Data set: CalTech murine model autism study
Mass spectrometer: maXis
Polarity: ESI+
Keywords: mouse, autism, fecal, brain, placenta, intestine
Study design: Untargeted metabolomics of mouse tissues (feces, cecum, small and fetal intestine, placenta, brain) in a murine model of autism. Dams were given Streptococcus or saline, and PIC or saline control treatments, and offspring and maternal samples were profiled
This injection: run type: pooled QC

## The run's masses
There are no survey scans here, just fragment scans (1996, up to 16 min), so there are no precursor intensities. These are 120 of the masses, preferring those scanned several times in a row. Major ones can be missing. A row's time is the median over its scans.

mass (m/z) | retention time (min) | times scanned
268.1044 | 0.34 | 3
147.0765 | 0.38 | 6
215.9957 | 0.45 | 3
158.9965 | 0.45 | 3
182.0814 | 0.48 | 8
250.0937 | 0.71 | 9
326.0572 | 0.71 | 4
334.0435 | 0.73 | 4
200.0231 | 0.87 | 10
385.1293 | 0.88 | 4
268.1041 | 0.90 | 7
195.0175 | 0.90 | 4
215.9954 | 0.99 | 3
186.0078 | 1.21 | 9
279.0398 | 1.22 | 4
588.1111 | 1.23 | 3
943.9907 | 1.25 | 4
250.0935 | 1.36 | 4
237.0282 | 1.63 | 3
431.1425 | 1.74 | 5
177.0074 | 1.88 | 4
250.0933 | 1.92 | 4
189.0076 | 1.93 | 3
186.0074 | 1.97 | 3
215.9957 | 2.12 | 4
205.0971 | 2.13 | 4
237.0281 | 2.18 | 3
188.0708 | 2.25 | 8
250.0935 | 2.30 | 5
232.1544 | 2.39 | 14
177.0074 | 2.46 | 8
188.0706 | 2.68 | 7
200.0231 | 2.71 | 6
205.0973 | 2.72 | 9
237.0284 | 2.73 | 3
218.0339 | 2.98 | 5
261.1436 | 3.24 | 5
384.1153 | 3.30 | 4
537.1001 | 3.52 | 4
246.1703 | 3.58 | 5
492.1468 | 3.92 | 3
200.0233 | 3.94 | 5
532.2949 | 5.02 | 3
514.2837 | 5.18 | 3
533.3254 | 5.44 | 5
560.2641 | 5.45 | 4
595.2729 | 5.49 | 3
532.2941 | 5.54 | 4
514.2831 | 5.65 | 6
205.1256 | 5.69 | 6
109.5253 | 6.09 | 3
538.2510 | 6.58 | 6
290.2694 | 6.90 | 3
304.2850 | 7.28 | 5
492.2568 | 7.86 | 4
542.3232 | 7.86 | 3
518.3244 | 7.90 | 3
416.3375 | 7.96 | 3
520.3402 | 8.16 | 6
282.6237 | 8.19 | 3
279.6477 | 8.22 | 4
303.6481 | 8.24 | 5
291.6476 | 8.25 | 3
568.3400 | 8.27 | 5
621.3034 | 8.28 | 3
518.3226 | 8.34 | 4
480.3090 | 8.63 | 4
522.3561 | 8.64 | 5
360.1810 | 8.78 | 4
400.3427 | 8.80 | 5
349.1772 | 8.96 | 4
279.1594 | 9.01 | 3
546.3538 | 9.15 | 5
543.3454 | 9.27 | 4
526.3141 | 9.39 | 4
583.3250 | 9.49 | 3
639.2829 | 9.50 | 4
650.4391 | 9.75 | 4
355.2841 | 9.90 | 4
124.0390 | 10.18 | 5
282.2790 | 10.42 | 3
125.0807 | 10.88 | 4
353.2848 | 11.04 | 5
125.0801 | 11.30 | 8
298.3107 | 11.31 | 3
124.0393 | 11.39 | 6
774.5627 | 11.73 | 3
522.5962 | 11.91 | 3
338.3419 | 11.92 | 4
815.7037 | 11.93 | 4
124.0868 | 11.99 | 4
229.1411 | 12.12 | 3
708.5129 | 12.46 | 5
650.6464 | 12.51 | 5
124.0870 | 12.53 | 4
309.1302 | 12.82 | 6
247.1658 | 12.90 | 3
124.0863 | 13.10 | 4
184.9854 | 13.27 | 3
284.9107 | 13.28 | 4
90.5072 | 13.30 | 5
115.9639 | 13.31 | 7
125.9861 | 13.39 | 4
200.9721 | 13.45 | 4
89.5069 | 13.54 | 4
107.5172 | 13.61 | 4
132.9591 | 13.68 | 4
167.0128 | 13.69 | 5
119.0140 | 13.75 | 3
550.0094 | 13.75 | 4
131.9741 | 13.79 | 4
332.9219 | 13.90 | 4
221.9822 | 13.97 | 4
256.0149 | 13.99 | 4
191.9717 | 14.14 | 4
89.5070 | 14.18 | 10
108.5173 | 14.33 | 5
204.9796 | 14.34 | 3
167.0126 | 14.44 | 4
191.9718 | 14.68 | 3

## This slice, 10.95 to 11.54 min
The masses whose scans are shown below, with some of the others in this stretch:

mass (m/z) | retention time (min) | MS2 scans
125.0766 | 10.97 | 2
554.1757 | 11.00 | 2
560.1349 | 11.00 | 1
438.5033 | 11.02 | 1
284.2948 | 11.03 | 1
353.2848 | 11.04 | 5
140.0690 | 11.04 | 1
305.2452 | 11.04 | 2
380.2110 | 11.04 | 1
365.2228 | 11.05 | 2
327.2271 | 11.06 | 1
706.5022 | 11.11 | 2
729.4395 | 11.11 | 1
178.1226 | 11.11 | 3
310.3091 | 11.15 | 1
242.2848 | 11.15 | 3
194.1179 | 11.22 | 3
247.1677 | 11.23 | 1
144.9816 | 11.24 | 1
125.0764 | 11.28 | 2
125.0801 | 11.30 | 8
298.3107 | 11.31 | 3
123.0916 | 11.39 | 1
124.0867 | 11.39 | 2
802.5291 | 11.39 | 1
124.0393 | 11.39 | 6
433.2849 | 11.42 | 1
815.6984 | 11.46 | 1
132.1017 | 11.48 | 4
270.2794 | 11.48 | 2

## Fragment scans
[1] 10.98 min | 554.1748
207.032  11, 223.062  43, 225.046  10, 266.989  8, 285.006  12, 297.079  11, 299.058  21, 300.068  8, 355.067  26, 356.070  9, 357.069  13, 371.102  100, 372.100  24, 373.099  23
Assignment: Likely siloxane background ion.

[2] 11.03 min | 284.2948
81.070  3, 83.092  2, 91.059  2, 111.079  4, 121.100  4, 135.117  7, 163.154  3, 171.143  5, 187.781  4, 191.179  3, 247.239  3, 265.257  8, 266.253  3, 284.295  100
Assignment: Ion formula probably C18H38NO+.

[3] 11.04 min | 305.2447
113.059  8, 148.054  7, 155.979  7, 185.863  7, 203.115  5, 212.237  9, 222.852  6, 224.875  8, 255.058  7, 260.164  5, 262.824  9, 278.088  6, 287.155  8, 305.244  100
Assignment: The ion is C18H34NaO2+. This ion alone may not settle the call.

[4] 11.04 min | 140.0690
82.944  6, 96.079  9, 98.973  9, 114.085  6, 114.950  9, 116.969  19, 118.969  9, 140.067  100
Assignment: Ion formula probably C5H11NNaO2+. This ion alone may not settle the call.

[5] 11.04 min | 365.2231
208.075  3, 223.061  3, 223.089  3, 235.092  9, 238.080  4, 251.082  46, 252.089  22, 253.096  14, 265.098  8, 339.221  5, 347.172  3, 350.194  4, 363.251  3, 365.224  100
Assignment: Tentatively 1-(methylamino)-4-(octylamino)anthracene-9,10-dione, CCCCCCCCNc1ccc(NC)c2c1C(=O)c1ccccc1C2=O or a related isomer (C23H28N2O2, [M+H]+). Likely class: Anthracenes.
Chance of each structure for C23H28N2O2 [M+H]+: 24% 1-(methylamino)-4-(octylamino)anthracene-9,10-dione, CCCCCCCCNc1ccc(NC)c2c1C(=O)c1ccccc1C2=O | 20% 1-(2-ethylhexylamino)-4-(methylamino)anthracene-9,10-dione, CCCCC(CC)CNc1ccc(NC)c2c1C(=O)c1ccccc1C2=O | 56% something else
Peak formulas, by exact mass: 208.075: C14H10NO+ | 251.082: C15H11N2O2+ | 253.096: C15H13N2O2+ | 265.098: C16H13N2O2+ | 365.224: precursor

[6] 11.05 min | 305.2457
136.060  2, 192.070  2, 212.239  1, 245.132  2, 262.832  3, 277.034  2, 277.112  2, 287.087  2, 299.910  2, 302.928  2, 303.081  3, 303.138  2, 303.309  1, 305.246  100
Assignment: The ion is C18H34NaO2+. This ion alone may not settle the call.

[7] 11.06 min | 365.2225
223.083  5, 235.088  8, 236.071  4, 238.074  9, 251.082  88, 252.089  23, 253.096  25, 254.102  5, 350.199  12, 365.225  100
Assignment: Tentatively 1-(methylamino)-4-(octylamino)anthracene-9,10-dione, CCCCCCCCNc1ccc(NC)c2c1C(=O)c1ccccc1C2=O or a related isomer (C23H28N2O2, [M+H]+). Likely class: Anthracenes.
Chance of each structure for C23H28N2O2 [M+H]+: 25% 1-(methylamino)-4-(octylamino)anthracene-9,10-dione, CCCCCCCCNc1ccc(NC)c2c1C(=O)c1ccccc1C2=O | 20% 1-(2-ethylhexylamino)-4-(methylamino)anthracene-9,10-dione, CCCCC(CC)CNc1ccc(NC)c2c1C(=O)c1ccccc1C2=O | 55% something else
Peak formulas, by exact mass: 236.071: C15H10NO2+ | 251.082: C15H11N2O2+ | 253.096: C15H13N2O2+ | 365.225: precursor

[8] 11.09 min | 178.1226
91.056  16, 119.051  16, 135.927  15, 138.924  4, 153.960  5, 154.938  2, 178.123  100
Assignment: The ion is C11H16NO+. A better scan would help confirm this.

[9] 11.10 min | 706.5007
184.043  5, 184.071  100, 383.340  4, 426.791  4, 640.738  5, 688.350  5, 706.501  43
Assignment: Tentatively the lipid PS O-31:1 (C37H72NO9P, [M+H]+).
Peak formulas, by exact mass: 184.071: C5H15NO4P+ | 706.501: precursor

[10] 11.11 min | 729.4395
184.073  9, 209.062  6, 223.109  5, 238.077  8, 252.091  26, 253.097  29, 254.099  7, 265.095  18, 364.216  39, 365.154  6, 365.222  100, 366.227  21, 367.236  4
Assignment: Appears at about the same time as scan 5, and together they fit one molecule, C23H28N2O2, as [M+H]+ there and [2M+H]+ here. The ion is then C46H57N4O4+.
Peak formulas, by exact mass: 223.109: C11H15N2O3+ | 253.097: C15H13N2O2+ | 265.095: C16H13N2O2+ | 365.154: C26H21O2+ | 365.222: C23H29N2O2+

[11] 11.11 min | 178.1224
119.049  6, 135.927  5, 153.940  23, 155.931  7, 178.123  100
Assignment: Ion formula probably C11H16NO+.

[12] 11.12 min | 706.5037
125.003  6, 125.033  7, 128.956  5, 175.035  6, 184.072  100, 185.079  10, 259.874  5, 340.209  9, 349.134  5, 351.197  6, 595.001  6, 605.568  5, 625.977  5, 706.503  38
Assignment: Tentatively the lipid PS O-31:1 (C37H72NO9P, [M+H]+).
Peak formulas, by exact mass: 175.035: C3H12O6P+ | 184.072: C5H15NO4P+ | 340.209: C18H30NO5+ | 351.197: C23H27O3+ | 706.503: precursor

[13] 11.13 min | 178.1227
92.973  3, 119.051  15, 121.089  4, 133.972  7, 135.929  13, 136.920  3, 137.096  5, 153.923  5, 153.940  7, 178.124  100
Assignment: The ion is C11H16NO+. A better scan would help confirm this.

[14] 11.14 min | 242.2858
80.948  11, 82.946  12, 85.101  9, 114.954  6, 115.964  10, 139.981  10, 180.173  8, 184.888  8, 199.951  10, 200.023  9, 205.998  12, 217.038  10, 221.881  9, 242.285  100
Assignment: Ion formula probably C16H36N+. A better scan would help confirm this.

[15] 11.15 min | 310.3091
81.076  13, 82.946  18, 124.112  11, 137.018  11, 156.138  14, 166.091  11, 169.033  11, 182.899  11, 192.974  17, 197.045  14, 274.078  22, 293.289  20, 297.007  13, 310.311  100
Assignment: Ion formula probably C20H40NO+. A better scan would help confirm this.

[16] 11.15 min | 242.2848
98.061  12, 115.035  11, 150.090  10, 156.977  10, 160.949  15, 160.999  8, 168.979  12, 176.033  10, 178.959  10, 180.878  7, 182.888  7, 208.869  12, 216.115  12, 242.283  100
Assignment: Ion formula probably C16H36N+. A better scan would help confirm this.

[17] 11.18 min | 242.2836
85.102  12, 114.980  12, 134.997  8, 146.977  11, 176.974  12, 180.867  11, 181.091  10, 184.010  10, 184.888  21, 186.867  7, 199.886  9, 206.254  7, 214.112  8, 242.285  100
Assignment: Ion formula probably C16H36N+.

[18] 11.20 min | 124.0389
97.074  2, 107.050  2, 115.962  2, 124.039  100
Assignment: Ion formula probably C6H6NO2+.

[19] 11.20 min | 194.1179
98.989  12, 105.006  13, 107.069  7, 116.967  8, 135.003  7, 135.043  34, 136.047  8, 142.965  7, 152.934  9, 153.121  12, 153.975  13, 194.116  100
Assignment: Ion formula probably C11H16NO2+.

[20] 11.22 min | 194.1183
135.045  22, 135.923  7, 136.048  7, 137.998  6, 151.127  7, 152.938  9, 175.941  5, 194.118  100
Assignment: Ion formula probably C11H16NO2+.

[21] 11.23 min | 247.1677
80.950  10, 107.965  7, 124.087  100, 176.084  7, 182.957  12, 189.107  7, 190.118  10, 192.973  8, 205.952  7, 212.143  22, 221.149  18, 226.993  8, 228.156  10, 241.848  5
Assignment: Ion formula probably C12H19N6+. A better scan would help confirm this.
Peak formulas, by exact mass: 124.087: C6H10N3+

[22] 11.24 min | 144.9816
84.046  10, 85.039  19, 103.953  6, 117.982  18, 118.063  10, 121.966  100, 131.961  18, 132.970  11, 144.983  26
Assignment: Likely inorganic or metal-containing ion.

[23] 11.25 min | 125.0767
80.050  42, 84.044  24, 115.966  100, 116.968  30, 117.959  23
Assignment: Likely inorganic or metal-containing ion. A better scan would help confirm this.

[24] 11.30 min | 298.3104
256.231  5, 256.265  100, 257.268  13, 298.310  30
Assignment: Likely formula C19H39NO ([M+H]+, ion C19H40NO+). A better scan would help confirm this.
Peak formulas, by exact mass: 256.265: C16H34NO+ loss of C3H6 | 298.310: precursor

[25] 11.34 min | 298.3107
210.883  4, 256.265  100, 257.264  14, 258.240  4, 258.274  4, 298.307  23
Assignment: The ion is C19H40NO+. A better scan would help confirm this.

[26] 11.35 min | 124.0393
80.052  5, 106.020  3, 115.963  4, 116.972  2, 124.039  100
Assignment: The ion is C6H6NO2+.

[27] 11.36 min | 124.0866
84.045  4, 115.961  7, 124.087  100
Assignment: Ion formula probably C6H10N3+. May be an in-source fragment.

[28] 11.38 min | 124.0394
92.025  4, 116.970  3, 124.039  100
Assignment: The ion is C6H6NO2+. A better scan would help confirm this.

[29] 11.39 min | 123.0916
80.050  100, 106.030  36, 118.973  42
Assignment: Likely formula C7H10N2 ([M+H]+, ion C7H11N2+).
Chance of each structure for C7H10N2 [M+H]+: 14% N-methyl-N-(3-pyridylmethyl)amine, CNCc1cccnc1 | 86% something else
Peak formulas, by exact mass: 80.050: C5H6N+ loss of C2H5N

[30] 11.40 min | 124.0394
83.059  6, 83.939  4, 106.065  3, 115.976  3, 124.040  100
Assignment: Ion formula probably C6H6NO2+.

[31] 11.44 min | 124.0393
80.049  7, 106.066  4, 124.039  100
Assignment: [M+H]+ of C6H5NO2, probably nicotinic acid, O=C(O)c1cccnc1. A better scan would help confirm this.
Chance of each structure for C6H5NO2 [M+H]+: 74% nicotinic acid, O=C(O)c1cccnc1 | 26% something else
Peak formulas, by exact mass: 80.049: C5H6N+ loss of CO2 | 124.039: precursor

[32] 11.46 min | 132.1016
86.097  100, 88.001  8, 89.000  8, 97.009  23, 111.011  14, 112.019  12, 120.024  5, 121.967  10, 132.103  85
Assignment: Tentatively Leucine, CC(C)CC(N)C(=O)O or a related isomer (C6H13NO2, [M+H]+). A better scan would help confirm this.
Peak formulas, by exact mass: 86.097: C5H12N+ loss of CH2O2 | 132.103: precursor

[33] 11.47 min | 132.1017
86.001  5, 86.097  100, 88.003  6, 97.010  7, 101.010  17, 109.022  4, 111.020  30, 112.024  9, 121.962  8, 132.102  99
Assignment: Likely formula C6H13NO2 ([M+H]+, ion C6H14NO2+). Likely class: Carboxylic acids and derivatives. A better scan would help confirm this.
Chance of each structure for C6H13NO2 [M+H]+: 42% Leucine, CC(C)CC(N)C(=O)O | 8% Isoleucine, CCC(C)C(N)C(=O)O | 50% something else
Peak formulas, by exact mass: 86.097: C5H12N+ loss of CH2O2 | 132.102: precursor

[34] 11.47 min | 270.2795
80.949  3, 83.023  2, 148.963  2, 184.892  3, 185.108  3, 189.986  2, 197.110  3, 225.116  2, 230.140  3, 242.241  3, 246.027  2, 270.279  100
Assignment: Ion formula probably C17H36NO+. A better scan would help confirm this.

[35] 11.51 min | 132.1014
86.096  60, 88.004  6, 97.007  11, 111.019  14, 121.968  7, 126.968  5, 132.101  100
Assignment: Tentatively Leucine, CC(C)CC(N)C(=O)O or a related isomer (C6H13NO2, [M+H]+). A better scan would help confirm this.
Peak formulas, by exact mass: 86.096: C5H12N+ loss of CH2O2 | 132.101: precursor

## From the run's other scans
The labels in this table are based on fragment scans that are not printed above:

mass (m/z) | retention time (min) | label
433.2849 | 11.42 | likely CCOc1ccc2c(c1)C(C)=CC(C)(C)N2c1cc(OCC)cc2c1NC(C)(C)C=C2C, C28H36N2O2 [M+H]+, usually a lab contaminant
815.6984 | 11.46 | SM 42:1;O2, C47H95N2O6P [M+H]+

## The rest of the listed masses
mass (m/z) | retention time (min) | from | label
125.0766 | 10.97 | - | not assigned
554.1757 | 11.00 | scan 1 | probably a siloxane background ion
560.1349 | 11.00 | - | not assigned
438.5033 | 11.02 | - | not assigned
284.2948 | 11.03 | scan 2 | tentatively C18H38NO+
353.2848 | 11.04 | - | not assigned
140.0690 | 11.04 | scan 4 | tentatively C5H11NNaO2+
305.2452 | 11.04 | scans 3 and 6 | probably C18H34NaO2+
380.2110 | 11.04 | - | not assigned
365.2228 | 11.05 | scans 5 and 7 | tentatively 1-(methylamino)-4-(octylamino)anthracene-9,10-dione or an isomer, C23H28N2O2 [M+H]+, usually a lab contaminant
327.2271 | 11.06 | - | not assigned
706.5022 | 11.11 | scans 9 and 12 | tentatively PS O-31:1, C37H72NO9P [M+H]+
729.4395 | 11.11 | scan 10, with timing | probably [2M+H]+ of the molecule that gives 365.2228 (C23H28N2O2), usually a lab contaminant
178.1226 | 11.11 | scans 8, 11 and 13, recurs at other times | probably C11H16NO+ (perhaps background, or a peak's tail)
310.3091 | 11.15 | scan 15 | tentatively C20H40NO+
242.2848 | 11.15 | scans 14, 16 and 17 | tentatively C16H36N+
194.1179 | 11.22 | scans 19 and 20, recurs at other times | tentatively C11H16NO2+ (perhaps background, or a peak's tail)
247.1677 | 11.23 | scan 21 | tentatively C12H19N6+
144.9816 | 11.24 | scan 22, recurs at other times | probably an inorganic or metal-containing ion (perhaps background, or a peak's tail)
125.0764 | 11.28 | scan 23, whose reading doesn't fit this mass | not assigned
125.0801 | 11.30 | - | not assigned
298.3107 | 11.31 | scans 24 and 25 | probably C19H39NO [M+H]+
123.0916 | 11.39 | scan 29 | probably C7H10N2 [M+H]+
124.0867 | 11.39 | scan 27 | tentatively C6H10N3+
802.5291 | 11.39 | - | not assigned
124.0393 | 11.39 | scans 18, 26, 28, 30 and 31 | likely nicotinic acid, C6H5NO2 [M+H]+
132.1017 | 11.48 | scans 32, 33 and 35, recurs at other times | tentatively Leucine or an isomer, C6H13NO2 [M+H]+ (perhaps background, or a peak's tail)
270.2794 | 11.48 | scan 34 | tentatively C17H36NO+

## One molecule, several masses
- At 11.05 min, 2 masses probably come from one molecule, tentatively 1-(methylamino)-4-(octylamino)anthracene-9,10-dione or an isomer (C23H28N2O2), usually a lab contaminant: 365.2228 [M+H]+ and 729.4395 [2M+H]+.